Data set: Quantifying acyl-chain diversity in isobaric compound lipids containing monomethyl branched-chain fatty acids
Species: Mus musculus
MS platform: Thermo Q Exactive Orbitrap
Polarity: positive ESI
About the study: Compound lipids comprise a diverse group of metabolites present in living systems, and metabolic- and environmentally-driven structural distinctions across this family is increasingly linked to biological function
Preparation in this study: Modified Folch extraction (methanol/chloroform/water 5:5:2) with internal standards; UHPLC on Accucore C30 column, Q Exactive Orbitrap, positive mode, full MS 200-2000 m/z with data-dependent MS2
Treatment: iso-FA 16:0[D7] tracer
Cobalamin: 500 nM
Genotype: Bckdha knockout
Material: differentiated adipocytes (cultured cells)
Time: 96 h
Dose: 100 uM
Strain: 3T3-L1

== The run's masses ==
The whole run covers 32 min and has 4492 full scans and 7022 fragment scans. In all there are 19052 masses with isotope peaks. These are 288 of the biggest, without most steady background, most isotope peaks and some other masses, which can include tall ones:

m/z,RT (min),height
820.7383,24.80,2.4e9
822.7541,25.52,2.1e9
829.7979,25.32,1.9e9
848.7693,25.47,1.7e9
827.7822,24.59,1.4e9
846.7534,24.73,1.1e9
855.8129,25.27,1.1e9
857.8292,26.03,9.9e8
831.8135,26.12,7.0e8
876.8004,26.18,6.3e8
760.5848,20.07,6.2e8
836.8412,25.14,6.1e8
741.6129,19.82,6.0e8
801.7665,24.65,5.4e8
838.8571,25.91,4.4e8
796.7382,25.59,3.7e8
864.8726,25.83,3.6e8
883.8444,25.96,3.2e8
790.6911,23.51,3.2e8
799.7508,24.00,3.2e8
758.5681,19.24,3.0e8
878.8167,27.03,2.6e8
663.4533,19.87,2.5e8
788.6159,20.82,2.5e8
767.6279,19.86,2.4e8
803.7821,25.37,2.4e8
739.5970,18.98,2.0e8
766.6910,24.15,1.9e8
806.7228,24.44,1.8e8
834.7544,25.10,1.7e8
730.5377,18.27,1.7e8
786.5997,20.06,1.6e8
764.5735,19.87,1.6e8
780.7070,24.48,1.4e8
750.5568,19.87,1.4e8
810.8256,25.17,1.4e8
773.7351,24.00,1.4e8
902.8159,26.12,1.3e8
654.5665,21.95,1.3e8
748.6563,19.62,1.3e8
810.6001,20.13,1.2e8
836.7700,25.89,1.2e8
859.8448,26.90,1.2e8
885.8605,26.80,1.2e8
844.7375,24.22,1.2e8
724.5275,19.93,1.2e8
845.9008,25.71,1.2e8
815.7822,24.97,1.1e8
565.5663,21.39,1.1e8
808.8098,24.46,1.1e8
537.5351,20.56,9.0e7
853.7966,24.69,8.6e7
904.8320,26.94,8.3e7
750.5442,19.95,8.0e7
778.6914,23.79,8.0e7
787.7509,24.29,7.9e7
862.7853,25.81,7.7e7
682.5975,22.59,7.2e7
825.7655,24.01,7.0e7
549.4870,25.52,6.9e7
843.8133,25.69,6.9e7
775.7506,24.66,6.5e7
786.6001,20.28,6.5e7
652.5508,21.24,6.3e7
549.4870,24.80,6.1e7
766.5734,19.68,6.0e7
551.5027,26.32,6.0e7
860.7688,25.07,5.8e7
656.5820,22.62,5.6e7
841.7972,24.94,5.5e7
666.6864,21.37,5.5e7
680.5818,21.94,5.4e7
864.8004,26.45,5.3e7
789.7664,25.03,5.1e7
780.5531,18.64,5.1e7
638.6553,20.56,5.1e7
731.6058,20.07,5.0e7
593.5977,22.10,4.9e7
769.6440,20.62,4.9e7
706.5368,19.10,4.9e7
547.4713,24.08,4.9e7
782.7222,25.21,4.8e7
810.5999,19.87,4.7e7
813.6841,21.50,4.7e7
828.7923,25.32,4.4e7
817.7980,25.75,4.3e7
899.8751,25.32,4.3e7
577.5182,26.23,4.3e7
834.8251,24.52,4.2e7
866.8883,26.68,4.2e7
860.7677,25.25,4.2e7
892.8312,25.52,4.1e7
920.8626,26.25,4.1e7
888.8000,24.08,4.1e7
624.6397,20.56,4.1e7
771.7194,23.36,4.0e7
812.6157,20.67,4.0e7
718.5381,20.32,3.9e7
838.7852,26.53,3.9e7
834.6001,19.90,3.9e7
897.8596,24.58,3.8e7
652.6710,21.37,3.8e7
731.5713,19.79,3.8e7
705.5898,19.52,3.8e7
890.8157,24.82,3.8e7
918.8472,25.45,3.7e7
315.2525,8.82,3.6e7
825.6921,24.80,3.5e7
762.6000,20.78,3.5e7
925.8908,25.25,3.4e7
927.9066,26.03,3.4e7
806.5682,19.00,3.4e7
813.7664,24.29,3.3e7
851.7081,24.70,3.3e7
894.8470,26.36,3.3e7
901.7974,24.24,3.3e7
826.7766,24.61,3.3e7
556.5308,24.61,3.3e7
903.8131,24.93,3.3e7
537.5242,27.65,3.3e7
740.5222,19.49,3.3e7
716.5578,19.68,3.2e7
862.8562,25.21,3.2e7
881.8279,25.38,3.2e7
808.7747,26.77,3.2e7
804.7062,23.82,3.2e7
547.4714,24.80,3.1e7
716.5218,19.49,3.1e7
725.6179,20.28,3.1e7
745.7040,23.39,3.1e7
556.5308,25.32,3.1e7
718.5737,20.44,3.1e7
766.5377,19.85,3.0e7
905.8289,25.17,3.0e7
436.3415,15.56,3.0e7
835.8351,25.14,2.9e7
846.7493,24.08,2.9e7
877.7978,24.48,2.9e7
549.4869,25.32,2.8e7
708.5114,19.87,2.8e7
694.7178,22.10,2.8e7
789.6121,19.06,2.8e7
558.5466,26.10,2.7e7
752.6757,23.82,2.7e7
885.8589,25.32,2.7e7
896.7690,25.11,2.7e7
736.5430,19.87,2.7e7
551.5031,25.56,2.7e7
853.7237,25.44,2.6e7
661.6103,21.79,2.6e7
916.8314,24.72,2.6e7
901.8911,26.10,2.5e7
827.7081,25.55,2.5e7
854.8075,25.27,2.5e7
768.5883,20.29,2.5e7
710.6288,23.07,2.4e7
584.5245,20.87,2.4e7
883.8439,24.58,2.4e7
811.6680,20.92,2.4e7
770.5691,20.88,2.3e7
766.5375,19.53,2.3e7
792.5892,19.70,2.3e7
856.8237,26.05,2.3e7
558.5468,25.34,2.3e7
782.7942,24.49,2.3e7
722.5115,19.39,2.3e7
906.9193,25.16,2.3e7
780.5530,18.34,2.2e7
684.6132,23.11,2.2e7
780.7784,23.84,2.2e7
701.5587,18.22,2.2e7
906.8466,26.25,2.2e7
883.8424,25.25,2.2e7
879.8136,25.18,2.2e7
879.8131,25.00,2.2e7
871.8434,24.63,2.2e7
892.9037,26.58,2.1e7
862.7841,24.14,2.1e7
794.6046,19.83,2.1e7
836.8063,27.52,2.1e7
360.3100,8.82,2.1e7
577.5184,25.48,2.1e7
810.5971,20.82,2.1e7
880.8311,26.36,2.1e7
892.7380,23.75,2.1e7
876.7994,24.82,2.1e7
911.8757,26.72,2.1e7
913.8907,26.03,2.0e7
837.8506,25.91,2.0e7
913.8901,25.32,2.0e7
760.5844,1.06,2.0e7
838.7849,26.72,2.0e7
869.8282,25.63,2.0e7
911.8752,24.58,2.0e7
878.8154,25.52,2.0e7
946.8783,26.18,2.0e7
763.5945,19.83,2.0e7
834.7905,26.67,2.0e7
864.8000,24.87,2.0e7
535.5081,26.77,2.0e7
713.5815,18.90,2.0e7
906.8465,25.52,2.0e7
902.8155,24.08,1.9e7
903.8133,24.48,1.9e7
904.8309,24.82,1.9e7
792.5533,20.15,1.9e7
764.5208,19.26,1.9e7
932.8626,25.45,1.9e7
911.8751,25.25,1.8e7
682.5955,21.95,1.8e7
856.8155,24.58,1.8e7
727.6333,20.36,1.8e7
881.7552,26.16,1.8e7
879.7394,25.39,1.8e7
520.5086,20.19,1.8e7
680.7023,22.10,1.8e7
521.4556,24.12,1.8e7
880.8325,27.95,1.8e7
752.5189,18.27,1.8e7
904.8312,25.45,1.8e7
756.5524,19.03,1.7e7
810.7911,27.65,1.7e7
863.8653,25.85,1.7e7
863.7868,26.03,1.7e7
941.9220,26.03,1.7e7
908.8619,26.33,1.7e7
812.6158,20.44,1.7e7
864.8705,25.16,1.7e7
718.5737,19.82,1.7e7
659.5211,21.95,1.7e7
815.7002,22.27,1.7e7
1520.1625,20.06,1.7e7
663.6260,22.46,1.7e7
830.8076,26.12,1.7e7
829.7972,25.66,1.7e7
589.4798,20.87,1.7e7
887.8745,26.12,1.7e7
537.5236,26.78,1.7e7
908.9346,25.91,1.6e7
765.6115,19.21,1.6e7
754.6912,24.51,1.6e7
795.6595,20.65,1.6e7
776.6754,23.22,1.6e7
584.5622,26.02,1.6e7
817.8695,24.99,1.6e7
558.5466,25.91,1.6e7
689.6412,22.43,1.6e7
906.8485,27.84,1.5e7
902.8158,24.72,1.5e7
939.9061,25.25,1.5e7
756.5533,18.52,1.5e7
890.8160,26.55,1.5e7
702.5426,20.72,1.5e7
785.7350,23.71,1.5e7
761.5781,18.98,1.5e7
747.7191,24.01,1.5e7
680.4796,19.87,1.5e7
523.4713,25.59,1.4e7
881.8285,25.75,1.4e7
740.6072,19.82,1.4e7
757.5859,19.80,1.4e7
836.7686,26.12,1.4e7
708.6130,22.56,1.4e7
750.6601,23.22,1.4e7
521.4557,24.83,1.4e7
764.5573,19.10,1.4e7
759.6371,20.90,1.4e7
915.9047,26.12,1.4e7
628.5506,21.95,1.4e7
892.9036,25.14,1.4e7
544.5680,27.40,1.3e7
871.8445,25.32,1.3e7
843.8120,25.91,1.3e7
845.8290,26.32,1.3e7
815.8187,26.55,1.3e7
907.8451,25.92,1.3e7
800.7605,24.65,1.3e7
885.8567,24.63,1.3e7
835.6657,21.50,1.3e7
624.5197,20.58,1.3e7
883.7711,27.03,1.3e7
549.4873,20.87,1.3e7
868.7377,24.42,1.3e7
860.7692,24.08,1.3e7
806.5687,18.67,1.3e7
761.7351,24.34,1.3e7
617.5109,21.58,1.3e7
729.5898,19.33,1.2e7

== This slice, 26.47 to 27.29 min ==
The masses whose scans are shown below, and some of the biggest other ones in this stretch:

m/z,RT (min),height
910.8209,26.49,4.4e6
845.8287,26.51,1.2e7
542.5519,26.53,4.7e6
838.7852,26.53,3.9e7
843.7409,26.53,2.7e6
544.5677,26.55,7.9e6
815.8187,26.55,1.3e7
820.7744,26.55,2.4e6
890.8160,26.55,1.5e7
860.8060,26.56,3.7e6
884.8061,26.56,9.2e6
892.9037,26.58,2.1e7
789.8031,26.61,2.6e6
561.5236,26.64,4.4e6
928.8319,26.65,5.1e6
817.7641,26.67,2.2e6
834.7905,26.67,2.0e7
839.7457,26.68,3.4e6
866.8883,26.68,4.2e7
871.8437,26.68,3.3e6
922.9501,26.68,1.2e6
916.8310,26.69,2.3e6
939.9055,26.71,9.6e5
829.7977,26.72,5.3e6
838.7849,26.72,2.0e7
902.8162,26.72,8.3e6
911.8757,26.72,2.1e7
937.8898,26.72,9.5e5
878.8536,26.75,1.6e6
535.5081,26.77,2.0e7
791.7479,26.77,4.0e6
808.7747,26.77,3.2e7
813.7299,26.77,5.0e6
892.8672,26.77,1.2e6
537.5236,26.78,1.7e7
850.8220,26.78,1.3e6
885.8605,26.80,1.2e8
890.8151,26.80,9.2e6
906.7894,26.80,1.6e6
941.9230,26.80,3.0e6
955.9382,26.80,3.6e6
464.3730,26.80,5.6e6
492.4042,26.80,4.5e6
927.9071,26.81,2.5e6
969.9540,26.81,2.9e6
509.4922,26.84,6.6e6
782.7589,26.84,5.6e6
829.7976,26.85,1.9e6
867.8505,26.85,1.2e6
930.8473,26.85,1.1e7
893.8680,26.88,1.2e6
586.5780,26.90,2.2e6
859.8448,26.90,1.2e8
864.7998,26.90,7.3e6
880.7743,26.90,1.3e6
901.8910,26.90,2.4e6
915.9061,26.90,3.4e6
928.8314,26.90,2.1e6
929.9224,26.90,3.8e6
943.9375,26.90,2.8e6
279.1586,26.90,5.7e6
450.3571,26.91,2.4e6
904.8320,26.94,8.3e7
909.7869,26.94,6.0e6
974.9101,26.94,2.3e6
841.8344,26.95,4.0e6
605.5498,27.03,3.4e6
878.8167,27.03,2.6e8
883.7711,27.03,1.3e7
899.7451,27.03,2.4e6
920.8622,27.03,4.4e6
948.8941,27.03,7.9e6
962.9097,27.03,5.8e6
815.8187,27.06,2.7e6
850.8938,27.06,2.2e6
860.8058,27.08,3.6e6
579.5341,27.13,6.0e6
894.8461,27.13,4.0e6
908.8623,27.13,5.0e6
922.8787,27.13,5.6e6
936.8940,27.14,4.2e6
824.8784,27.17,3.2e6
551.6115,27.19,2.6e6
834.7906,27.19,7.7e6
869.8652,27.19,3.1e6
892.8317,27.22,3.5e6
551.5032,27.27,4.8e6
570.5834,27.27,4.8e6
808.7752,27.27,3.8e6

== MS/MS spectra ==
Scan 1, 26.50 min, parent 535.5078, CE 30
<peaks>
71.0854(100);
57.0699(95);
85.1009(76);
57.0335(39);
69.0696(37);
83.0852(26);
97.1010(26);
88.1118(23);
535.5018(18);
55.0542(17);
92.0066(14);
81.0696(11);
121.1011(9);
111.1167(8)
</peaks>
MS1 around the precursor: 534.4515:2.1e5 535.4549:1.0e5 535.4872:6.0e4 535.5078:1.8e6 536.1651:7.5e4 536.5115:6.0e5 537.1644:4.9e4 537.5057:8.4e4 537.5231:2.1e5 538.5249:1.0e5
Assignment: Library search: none. No confident formula. By mass alone: 121.1011 C9H13+, 111.1167 C8H15+, 97.1010 C7H13+, 88.1118 C5H14N+, 85.1009 C6H13+, 83.0852 C6H11+, 81.0696 C6H9+, 71.0854 C5H11+, 69.0696 C5H9+, 57.0699 C4H9+, 57.0335 C3H5O+, 55.0542 C4H7+.

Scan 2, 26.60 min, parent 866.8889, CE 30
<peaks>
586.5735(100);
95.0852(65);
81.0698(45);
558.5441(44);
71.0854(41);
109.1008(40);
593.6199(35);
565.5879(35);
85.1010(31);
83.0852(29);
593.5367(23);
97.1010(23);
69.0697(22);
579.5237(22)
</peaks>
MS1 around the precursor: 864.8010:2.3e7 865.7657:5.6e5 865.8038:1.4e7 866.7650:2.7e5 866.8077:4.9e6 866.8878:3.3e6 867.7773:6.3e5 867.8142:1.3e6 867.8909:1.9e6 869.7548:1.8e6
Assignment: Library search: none. No confident formula. By mass alone: 109.1008 C8H13+, 97.1010 C7H13+, 95.0852 C7H11+, 85.1010 C6H13+, 83.0852 C6H11+, 81.0698 C6H9+, 71.0854 C5H11+, 69.0697 C5H9+. The spectrum may be mixed.

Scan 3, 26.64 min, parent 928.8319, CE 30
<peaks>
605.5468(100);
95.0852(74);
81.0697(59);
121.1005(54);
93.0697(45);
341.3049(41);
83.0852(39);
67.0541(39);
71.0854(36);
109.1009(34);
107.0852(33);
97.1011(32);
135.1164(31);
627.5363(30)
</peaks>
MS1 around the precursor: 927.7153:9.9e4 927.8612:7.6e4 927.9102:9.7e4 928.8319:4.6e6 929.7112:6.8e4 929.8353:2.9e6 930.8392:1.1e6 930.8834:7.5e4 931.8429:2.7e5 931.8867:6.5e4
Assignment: The ion is C59H110NO6+. Class: Glycerolipids.
Peak formulas, by exact mass: 605.5468 C39H73O4+; 341.3049 C21H41O3+; 135.1164 C10H15+; 121.1005 C9H13+; 109.1009 C8H13+; 107.0852 C8H11+; 97.1011 C7H13+; 95.0852 C7H11+; 93.0697 C7H9+; 83.0852 C6H11+; 81.0697 C6H9+; 71.0854 C5H11+; 67.0541 C5H7+

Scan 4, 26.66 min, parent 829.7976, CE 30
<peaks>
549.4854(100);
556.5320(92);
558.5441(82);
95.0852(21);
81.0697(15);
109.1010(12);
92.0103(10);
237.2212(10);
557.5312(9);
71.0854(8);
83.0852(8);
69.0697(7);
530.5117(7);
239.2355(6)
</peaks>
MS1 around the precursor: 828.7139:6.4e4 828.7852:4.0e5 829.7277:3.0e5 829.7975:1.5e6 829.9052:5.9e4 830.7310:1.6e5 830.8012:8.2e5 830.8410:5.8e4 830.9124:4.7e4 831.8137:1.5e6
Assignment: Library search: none. No confident formula. By mass alone: 109.1010 C8H13+, 95.0852 C7H11+, 83.0852 C6H11+, 81.0697 C6H9+, 71.0854 C5H11+, 69.0697 C5H9+.

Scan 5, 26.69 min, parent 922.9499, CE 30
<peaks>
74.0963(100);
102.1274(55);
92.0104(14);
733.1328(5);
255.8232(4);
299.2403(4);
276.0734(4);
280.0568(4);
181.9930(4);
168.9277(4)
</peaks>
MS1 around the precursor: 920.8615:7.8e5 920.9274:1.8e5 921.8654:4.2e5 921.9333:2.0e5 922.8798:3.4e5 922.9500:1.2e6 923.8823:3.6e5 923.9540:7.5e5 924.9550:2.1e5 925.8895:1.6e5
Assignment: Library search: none. No confident formula. By mass alone: 102.1274 C6H16N+, 74.0963 C4H12N+.

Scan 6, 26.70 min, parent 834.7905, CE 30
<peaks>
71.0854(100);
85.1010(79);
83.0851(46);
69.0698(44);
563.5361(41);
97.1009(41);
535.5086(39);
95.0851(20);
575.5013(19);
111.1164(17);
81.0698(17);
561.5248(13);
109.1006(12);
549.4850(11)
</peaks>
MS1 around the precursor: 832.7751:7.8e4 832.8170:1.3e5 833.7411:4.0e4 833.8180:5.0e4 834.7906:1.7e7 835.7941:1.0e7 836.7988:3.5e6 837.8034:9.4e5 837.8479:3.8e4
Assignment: C53H104NO5+; most likely C53H100O5 as [M+NH4]+. No structure assigned.
Peak formulas, by exact mass: 549.4850 C35H65O4+; 535.5086 C35H67O3+; 111.1164 C8H15+; 109.1006 C8H13+; 97.1009 C7H13+; 95.0851 C7H11+; 85.1010 C6H13+; 83.0851 C6H11+; 81.0698 C6H9+; 71.0854 C5H11+; 69.0698 C5H9+

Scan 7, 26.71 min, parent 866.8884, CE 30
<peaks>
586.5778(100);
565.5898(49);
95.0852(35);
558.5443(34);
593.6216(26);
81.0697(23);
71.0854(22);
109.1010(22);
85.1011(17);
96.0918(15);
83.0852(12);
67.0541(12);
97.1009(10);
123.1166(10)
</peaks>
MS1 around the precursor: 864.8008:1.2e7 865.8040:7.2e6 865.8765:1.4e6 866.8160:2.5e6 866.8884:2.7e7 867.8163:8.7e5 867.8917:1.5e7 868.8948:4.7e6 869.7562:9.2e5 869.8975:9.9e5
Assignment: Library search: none. No confident formula. By mass alone: 123.1166 C9H15+, 109.1010 C8H13+, 97.1009 C7H13+, 95.0852 C7H11+, 85.1011 C6H13+, 83.0852 C6H11+, 81.0697 C6H9+, 71.0854 C5H11+, 67.0541 C5H7+.

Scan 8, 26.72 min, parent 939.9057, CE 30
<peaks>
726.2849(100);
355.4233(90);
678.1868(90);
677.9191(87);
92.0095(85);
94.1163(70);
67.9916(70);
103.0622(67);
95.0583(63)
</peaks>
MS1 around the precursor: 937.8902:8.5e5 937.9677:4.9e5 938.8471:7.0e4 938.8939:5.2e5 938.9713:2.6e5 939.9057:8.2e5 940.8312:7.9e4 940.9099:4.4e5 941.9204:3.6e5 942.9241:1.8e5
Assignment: Best ion formula, uncertain: C58H119N2O6+. This ion alone may not settle the call. Much of the strong signal is not assigned to this ion.

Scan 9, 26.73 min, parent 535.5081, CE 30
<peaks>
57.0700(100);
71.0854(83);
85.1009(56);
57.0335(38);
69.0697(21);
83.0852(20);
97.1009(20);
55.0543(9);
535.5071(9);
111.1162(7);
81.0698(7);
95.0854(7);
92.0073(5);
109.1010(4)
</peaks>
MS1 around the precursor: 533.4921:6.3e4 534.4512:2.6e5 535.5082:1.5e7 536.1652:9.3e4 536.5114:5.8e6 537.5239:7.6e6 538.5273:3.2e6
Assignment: The ion is best explained as C35H67O3+.
Peak formulas, by exact mass: 535.5071 C35H67O3+ precursor; 111.1162 C8H15+; 97.1009 C7H13+; 95.0854 C7H11+; 85.1009 C6H13+; 83.0852 C6H11+; 81.0698 C6H9+; 71.0854 C5H11+; 69.0697 C5H9+; 57.0700 C4H9+; 57.0335 C3H5O+; 55.0543 C4H7+

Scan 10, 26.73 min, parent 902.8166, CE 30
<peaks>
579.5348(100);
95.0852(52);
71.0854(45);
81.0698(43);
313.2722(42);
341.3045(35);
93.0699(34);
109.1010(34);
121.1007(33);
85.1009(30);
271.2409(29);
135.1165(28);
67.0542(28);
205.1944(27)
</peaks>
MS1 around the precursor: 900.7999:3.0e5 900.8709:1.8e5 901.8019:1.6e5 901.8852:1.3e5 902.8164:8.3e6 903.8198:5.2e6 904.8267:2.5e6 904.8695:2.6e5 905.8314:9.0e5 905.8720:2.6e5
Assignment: Best ion formula, uncertain: C57H108NO6+.
Peak formulas, by exact mass: 579.5348 C37H71O4+; 341.3045 C21H41O3+; 313.2722 C19H37O3+; 271.2409 C20H31+; 205.1944 C15H25+; 135.1165 C10H15+; 121.1007 C9H13+; 109.1010 C8H13+; 95.0852 C7H11+; 93.0699 C7H9+; 85.1009 C6H13+; 81.0698 C6H9+; 71.0854 C5H11+; 67.0542 C5H7+

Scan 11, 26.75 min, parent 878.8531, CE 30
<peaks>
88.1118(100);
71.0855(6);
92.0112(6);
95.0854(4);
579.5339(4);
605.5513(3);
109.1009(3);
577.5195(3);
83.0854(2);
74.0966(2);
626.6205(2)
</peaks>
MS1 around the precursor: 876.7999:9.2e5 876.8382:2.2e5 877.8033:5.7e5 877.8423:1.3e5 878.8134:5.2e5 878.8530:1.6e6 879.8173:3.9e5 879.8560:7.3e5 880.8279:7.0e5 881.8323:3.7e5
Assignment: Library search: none. No confident formula. By mass alone: 88.1118 C5H14N+, 71.0855 C5H11+.

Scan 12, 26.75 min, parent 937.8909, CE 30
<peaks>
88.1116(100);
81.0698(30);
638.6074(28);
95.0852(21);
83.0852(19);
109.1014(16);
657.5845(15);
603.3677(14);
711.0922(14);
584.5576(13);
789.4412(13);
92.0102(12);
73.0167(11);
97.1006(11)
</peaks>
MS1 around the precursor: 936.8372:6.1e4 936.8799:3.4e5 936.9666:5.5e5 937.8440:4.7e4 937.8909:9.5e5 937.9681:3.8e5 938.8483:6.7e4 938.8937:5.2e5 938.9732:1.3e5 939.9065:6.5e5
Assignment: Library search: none. No confident formula. By mass alone: 109.1014 C8H13+, 97.1006 C7H13+, 95.0852 C7H11+, 88.1116 C5H14N+, 83.0852 C6H11+, 81.0698 C6H9+.

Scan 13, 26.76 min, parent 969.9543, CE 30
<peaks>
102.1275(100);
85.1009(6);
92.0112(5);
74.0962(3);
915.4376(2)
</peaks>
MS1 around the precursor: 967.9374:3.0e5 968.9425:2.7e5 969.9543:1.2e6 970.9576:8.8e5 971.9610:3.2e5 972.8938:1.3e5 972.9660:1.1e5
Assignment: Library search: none. No confident formula. By mass alone: 102.1275 C6H16N+, 85.1009 C6H13+.

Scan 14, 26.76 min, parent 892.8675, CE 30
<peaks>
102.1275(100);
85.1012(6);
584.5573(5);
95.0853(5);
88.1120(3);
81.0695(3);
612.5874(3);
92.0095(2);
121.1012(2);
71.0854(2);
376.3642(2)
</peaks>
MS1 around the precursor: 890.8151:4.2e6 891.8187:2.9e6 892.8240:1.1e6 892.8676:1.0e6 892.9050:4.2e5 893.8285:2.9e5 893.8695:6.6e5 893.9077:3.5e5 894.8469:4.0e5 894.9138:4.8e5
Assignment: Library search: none. No confident formula. By mass alone: 102.1275 C6H16N+, 95.0853 C7H11+, 85.1012 C6H13+. The spectrum may be mixed.

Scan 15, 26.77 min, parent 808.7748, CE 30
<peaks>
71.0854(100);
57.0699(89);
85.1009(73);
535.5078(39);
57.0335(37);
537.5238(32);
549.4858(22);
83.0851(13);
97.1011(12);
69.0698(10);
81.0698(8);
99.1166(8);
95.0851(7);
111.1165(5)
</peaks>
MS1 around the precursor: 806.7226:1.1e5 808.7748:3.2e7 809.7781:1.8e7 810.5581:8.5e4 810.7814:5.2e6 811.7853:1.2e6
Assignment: C51H102NO5+; most likely C51H98O5 as [M+NH4]+. No structure assigned.
Peak formulas, by exact mass: 537.5238 C35H69O3+; 535.5078 C35H67O3+; 111.1165 C8H15+; 99.1166 C7H15+; 97.1011 C7H13+; 95.0851 C7H11+; 85.1009 C6H13+; 83.0851 C6H11+; 81.0698 C6H9+; 71.0854 C5H11+; 69.0698 C5H9+; 57.0699 C4H9+; 57.0335 C3H5O+

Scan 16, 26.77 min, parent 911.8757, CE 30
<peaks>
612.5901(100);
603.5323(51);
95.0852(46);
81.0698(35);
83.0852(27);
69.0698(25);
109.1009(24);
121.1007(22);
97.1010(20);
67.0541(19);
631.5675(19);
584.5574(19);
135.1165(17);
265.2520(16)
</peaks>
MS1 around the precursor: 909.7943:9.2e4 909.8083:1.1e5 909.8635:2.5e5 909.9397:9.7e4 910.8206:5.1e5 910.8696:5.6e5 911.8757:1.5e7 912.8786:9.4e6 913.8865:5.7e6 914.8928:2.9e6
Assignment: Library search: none. No confident formula. By mass alone: 135.1165 C10H15+, 121.1007 C9H13+, 109.1009 C8H13+, 97.1010 C7H13+, 95.0852 C7H11+, 83.0852 C6H11+, 81.0698 C6H9+, 69.0698 C5H9+, 67.0541 C5H7+.

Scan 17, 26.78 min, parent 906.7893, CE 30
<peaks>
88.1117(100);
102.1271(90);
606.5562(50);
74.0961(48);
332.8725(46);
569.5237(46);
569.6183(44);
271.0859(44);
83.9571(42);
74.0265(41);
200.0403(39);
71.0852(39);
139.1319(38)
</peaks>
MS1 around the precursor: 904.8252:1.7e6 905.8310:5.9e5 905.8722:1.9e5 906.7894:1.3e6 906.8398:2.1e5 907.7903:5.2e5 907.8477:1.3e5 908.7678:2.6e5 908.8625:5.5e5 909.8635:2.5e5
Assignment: Best ion formula, uncertain: C57H105NNaO5+. This ion alone may not settle the call.
Peak formulas, by exact mass: 606.5562 C40H73NNaO+; 569.5237 C37H70NaO2+; 102.1271 C6H16N+; 88.1117 C5H14N+; 74.0961 C4H12N+; 71.0852 C5H11+

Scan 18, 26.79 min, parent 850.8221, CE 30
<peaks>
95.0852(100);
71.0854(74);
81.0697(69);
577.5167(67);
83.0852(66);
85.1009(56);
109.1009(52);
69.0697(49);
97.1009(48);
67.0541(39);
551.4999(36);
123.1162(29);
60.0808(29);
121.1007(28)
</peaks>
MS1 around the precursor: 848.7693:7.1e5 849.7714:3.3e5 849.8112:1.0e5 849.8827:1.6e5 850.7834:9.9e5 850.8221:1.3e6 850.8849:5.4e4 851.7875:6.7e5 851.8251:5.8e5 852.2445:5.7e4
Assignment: Best ion formula, uncertain: C54H108NO5+.
Peak formulas, by exact mass: 123.1162 C9H15+; 121.1007 C9H13+; 109.1009 C8H13+; 97.1009 C7H13+; 95.0852 C7H11+; 85.1009 C6H13+; 83.0852 C6H11+; 81.0697 C6H9+; 71.0854 C5H11+; 69.0697 C5H9+; 67.0541 C5H7+

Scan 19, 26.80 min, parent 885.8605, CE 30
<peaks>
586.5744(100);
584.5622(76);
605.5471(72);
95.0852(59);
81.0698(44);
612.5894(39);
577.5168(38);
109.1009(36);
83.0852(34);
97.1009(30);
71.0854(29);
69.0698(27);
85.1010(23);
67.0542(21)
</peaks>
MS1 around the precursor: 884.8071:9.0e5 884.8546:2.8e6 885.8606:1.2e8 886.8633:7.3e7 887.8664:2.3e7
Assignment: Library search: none. No confident formula. By mass alone: 109.1009 C8H13+, 97.1009 C7H13+, 95.0852 C7H11+, 85.1010 C6H13+, 83.0852 C6H11+, 81.0698 C6H9+, 71.0854 C5H11+, 69.0698 C5H9+, 67.0542 C5H7+.

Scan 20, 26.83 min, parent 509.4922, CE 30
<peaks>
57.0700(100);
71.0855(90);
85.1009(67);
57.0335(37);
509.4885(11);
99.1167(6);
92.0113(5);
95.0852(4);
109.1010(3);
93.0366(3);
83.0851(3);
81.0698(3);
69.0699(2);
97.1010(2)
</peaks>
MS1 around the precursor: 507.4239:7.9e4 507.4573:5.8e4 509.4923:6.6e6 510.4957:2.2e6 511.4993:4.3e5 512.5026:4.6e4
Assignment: Best ion formula, uncertain: C33H65O3+.
Peak formulas, by exact mass: 509.4885 C33H65O3+ precursor; 99.1167 C7H15+; 85.1009 C6H13+; 71.0855 C5H11+; 57.0700 C4H9+; 57.0335 C3H5O+

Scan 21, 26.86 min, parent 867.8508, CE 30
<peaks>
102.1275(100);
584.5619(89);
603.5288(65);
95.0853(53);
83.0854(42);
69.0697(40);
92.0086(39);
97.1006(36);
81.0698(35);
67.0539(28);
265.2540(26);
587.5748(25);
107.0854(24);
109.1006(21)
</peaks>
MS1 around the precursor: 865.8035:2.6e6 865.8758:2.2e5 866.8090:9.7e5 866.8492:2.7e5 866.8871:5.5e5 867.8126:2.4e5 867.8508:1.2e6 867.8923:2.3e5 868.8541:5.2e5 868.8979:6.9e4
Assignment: Best ion formula, uncertain: C54H111N2O5+. This ion alone may not settle the call.
Peak formulas, by exact mass: 109.1006 C8H13+; 107.0854 C8H11+; 102.1275 C6H16N+; 97.1006 C7H13+; 95.0853 C7H11+; 83.0854 C6H11+; 81.0698 C6H9+; 69.0697 C5H9+; 67.0539 C5H7+

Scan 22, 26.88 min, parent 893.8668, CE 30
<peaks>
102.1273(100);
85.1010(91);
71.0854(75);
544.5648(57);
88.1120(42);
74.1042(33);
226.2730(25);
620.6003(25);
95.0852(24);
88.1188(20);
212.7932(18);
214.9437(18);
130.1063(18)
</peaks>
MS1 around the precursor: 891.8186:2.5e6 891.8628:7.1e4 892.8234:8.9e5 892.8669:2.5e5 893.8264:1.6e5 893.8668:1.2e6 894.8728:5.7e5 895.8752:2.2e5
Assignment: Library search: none. No confident formula. By mass alone: 102.1273 C6H16N+, 95.0852 C7H11+, 88.1120 C5H14N+, 85.1010 C6H13+, 71.0854 C5H11+.

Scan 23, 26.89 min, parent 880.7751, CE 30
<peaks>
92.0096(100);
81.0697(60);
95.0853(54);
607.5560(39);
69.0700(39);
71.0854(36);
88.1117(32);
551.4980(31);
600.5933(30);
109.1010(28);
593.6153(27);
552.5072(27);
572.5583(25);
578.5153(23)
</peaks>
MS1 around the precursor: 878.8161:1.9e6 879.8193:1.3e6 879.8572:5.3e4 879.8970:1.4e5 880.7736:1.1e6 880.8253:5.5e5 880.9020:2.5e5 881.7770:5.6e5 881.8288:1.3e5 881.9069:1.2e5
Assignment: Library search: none. No confident formula. By mass alone: 109.1010 C8H13+, 95.0853 C7H11+, 88.1117 C5H14N+, 81.0697 C6H9+, 71.0854 C5H11+, 69.0700 C5H9+.

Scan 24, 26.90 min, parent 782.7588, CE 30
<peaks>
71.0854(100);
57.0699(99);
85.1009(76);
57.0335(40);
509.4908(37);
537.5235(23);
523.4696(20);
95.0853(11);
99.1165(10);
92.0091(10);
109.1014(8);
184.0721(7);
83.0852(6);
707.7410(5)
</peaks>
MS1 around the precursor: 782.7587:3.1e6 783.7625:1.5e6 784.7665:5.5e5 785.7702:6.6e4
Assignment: C49H100NO5+; most likely C49H96O5 as [M+NH4]+. No structure assigned.
Peak formulas, by exact mass: 537.5235 C35H69O3+; 509.4908 C33H65O3+; 109.1014 C8H13+; 99.1165 C7H15+; 95.0853 C7H11+; 85.1009 C6H13+; 83.0852 C6H11+; 71.0854 C5H11+; 57.0699 C4H9+; 57.0335 C3H5O+

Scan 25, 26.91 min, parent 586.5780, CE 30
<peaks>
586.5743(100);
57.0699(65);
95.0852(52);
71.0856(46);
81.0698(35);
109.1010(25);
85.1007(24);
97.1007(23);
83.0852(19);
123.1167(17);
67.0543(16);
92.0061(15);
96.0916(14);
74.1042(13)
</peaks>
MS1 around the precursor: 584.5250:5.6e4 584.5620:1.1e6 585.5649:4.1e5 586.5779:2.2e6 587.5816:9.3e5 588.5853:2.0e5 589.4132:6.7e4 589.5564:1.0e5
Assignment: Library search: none. Ranked ion formulas (unconfirmed): C36H76NO4+, score 0.40. By mass alone: 123.1167 C9H15+, 109.1010 C8H13+, 97.1007 C7H13+, 95.0852 C7H11+, 85.1007 C6H13+, 83.0852 C6H11+, 81.0698 C6H9+, 71.0856 C5H11+, 67.0543 C5H7+, 57.0699 C4H9+.

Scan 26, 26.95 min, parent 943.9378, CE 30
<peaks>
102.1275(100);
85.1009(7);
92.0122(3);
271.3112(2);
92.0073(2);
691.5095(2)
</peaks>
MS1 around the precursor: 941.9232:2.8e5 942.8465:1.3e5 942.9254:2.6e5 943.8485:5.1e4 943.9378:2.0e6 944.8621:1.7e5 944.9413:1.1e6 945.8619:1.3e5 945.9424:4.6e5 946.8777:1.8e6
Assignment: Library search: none. No confident formula. By mass alone: 102.1275 C6H16N+, 85.1009 C6H13+.

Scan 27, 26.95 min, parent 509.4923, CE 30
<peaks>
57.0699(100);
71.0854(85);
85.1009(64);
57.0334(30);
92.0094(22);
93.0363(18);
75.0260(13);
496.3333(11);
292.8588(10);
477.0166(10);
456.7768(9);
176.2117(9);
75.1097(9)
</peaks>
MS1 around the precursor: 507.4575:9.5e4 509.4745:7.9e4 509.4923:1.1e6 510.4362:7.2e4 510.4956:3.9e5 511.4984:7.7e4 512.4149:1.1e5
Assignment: Comes out with scan 24, whose fragments include this mass, so it may be a piece broken off in the ion source. Going by this scan only: Best ion formula, uncertain: C33H65O3+.
Peak formulas, by exact mass: 85.1009 C6H13+; 71.0854 C5H11+; 57.0699 C4H9+; 57.0334 C3H5O+

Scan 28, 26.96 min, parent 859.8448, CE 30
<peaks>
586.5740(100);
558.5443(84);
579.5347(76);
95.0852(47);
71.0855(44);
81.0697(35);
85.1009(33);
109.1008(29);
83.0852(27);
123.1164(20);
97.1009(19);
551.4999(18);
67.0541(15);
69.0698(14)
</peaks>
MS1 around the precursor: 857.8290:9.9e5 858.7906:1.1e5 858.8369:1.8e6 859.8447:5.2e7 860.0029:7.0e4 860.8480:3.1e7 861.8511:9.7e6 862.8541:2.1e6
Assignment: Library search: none. No confident formula. By mass alone: 123.1164 C9H15+, 109.1008 C8H13+, 97.1009 C7H13+, 95.0852 C7H11+, 85.1009 C6H13+, 83.0852 C6H11+, 81.0697 C6H9+, 71.0855 C5H11+, 69.0698 C5H9+, 67.0541 C5H7+.

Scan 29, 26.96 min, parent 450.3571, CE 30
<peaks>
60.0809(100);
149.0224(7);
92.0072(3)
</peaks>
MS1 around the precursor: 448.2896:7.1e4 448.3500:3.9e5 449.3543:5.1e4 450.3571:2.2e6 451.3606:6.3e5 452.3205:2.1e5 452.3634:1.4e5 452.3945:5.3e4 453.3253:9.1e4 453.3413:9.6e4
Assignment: The ion is C27H48NO4+. A better scan would help confirm this.
Peak formulas, by exact mass: 149.0224 C8H5O3+; 60.0809 C3H10N+

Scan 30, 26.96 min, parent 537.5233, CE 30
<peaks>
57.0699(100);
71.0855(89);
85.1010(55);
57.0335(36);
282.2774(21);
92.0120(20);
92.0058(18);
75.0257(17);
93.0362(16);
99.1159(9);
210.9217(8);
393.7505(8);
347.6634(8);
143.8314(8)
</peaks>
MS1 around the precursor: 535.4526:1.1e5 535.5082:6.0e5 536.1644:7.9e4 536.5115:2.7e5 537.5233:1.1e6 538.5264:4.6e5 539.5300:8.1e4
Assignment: Elutes with scan 15, which has this ion among its fragments, so it may be a piece broken off in the ion source. From this scan alone: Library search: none. Ranked ion formulas (unconfirmed): C35H69O3+, score 0.80. The first would be C35H68O3 as [M+H]+. Assuming C35H69O3+: assigned product ions: 99.1159 C7H15+, 85.1010 C6H13+, 71.0855 C5H11+, 57.0699 C4H9+, 57.0335 C3H5O+.

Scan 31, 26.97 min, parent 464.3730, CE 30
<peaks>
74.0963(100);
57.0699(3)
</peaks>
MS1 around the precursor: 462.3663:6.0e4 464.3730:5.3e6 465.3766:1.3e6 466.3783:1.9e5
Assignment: Best ion formula, uncertain: C28H50NO4+.
Peak formulas, by exact mass: 74.0963 C4H12N+

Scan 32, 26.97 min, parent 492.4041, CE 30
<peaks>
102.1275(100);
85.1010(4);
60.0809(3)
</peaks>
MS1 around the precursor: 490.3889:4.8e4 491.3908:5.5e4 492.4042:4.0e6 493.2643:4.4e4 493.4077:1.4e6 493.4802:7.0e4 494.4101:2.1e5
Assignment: Best ion formula, uncertain: C30H54NO4+.

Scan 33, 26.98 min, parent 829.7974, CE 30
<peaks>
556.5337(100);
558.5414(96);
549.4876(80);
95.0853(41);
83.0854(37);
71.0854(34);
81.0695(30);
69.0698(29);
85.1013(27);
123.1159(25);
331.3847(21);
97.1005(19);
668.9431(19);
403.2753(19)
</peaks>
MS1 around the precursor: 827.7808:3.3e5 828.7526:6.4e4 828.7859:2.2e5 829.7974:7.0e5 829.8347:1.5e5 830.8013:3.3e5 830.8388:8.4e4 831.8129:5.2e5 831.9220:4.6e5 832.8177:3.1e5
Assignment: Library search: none. No confident formula. By mass alone: 97.1005 C7H13+, 95.0853 C7H11+, 85.1013 C6H13+, 83.0854 C6H11+, 81.0695 C6H9+, 71.0854 C5H11+, 69.0698 C5H9+.

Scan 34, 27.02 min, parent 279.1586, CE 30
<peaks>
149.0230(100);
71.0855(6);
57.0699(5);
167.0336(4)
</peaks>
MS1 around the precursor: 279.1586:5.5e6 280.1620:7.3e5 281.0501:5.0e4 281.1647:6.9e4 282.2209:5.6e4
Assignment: [M+H]+ of C16H22O4; best candidate, uncertain: MEHP, CCCCC(CC)COC(=O)c1ccccc1C(=O)O. Class: Benzene and substituted derivatives.
Peak formulas, by exact mass: 149.0230 C8H5O3+; 71.0855 C5H11+; 57.0699 C4H9+
Ranked candidates for C16H22O4 [M+H]+: MEHP, CCCCC(CC)COC(=O)c1ccccc1C(=O)O (67%); Octyl hydrogen phthalate, CCCCCCCCOC(=O)c1ccccc1C(=O)O (4%); not listed (29%)

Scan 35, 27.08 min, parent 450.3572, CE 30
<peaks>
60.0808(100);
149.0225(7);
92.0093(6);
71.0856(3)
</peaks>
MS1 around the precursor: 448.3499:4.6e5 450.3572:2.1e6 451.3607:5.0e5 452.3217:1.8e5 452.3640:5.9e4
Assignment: The ion is C27H48NO4+. A better scan would help confirm this.
Peak formulas, by exact mass: 149.0225 C8H5O3+; 60.0808 C3H10N+

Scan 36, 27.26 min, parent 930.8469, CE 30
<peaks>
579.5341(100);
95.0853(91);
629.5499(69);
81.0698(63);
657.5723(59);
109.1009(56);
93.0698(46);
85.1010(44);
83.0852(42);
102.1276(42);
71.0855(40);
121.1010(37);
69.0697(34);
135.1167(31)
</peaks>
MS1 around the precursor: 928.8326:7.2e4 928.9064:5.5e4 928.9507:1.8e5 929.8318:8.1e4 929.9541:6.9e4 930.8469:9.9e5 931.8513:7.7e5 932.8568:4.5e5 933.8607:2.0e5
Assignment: The ion is C59H112NO6+. Class: Glycerolipids.
Peak formulas, by exact mass: 629.5499 C41H73O4+; 579.5341 C37H71O4+; 135.1167 C10H15+; 121.1010 C9H13+; 109.1009 C8H13+; 95.0853 C7H11+; 93.0698 C7H9+; 85.1010 C6H13+; 83.0852 C6H11+; 81.0698 C6H9+; 71.0855 C5H11+; 69.0697 C5H9+

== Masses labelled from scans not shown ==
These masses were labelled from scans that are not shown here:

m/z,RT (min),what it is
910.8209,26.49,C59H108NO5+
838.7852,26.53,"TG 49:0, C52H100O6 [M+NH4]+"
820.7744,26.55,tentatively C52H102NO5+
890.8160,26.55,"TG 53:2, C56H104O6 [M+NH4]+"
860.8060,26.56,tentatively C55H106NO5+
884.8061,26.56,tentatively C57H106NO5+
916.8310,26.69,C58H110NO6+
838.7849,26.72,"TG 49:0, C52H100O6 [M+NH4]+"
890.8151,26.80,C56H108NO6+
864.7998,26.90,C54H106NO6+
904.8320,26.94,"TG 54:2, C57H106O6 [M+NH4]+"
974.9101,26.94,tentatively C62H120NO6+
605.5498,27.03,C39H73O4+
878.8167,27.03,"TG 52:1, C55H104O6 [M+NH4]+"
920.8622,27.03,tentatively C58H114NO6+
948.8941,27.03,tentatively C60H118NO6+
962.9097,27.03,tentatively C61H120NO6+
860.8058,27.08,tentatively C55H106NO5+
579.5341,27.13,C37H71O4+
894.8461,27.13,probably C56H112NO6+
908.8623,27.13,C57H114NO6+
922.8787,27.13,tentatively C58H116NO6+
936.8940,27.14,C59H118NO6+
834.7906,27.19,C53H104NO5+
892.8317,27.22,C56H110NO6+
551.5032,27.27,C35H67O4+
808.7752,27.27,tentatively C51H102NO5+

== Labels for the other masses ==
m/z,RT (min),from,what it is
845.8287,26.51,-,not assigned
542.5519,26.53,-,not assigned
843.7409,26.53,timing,probably [M+Na]+ of the molecule that gives 838.7852 (TG 49:0)
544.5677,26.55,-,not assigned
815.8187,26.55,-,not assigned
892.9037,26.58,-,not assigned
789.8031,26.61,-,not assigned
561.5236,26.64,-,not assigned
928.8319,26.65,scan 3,C59H110NO6+
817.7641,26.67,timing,probably [M+H]+ of the molecule that gives 834.7905 (C53H100O5)
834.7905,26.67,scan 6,probably C53H100O5 [M+NH4]+
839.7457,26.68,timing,probably [M+Na]+ of the molecule that gives 834.7905 (C53H100O5)
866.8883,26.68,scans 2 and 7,not assigned
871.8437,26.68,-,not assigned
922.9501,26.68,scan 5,not assigned
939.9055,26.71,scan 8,tentatively C58H119N2O6+ (the spectrum may be mixed)
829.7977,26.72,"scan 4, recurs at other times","not assigned (perhaps background, or a peak's tail)"
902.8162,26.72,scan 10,tentatively C57H108NO6+
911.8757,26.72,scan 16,not assigned
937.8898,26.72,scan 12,not assigned
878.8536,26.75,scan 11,not assigned
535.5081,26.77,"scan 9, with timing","C35H67O3+, probably an in-source fragment of the molecule that gives 808.7747 (C51H98O5)"
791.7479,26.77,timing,probably [M+H]+ of the molecule that gives 808.7747 (C51H98O5)
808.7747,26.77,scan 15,probably C51H98O5 [M+NH4]+
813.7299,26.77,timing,probably [M+Na]+ of the molecule that gives 808.7747 (C51H98O5)
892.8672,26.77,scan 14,not assigned
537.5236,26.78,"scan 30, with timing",probably an in-source fragment of the molecule that gives 808.7747 (C51H98O5)
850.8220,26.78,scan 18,tentatively C54H108NO5+
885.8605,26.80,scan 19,not assigned
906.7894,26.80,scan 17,tentatively C57H105NNaO5+
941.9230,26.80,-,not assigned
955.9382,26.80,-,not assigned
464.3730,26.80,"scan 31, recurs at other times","tentatively C28H50NO4+ (perhaps background, or a peak's tail)"
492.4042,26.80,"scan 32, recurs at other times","tentatively C30H54NO4+ (perhaps background, or a peak's tail)"
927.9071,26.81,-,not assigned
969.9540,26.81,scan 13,not assigned
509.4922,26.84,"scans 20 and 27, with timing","C33H65O3+, probably an in-source fragment of the molecule that gives 782.7589 (C49H96O5)"
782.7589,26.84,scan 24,probably C49H96O5 [M+NH4]+
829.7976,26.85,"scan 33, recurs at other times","not assigned (perhaps background, or a peak's tail)"
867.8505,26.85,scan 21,tentatively C54H111N2O5+
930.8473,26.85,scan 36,C59H112NO6+
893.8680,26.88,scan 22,not assigned
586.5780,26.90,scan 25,not assigned
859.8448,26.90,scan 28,not assigned
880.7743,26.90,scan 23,not assigned
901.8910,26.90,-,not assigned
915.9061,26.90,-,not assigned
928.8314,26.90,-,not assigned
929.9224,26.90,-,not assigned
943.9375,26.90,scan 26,not assigned
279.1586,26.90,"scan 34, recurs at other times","tentatively MEHP, C16H22O4 [M+H]+, usually a lab contaminant (perhaps background, or a peak's tail)"
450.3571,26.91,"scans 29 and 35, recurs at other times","probably C27H48NO4+ (perhaps background, or a peak's tail)"
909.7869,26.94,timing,probably [M+Na]+ of the molecule that gives 904.8320 (TG 54:2)
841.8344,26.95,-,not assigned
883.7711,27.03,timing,probably [M+Na]+ of the molecule that gives 878.8167 (TG 52:1)
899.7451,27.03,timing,probably [M+K]+ of the molecule that gives 878.8167 (TG 52:1)
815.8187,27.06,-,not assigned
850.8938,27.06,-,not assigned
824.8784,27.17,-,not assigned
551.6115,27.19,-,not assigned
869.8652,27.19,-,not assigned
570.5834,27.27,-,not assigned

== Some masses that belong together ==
- At 26.53 min, 2 masses probably come from one molecule, TG 49:0 (C52H100O6): 838.7852 [M+NH4]+ and 843.7409 [M+Na]+.
- At 26.67 min, 3 masses probably come from one molecule, C53H100O5: 834.7905 [M+NH4]+, 817.7641 [M+H]+ and 839.7457 [M+Na]+.
- At 26.77 min, 5 masses probably come from one molecule, C51H98O5: 808.7747 [M+NH4]+, 791.7479 [M+H]+, 813.7299 [M+Na]+, 535.5081 fragment and 537.5236 fragment.
- At 26.84 min, 2 masses probably come from one molecule, C49H96O5: 782.7589 [M+NH4]+ and 509.4922 fragment.
- At 26.94 min, 2 masses probably come from one molecule, TG 54:2 (C57H106O6): 904.8320 [M+NH4]+ and 909.7869 [M+Na]+.
- At 27.03 min, 3 masses probably come from one molecule, TG 52:1 (C55H104O6): 878.8167 [M+NH4]+, 883.7711 [M+Na]+ and 899.7451 [M+K]+.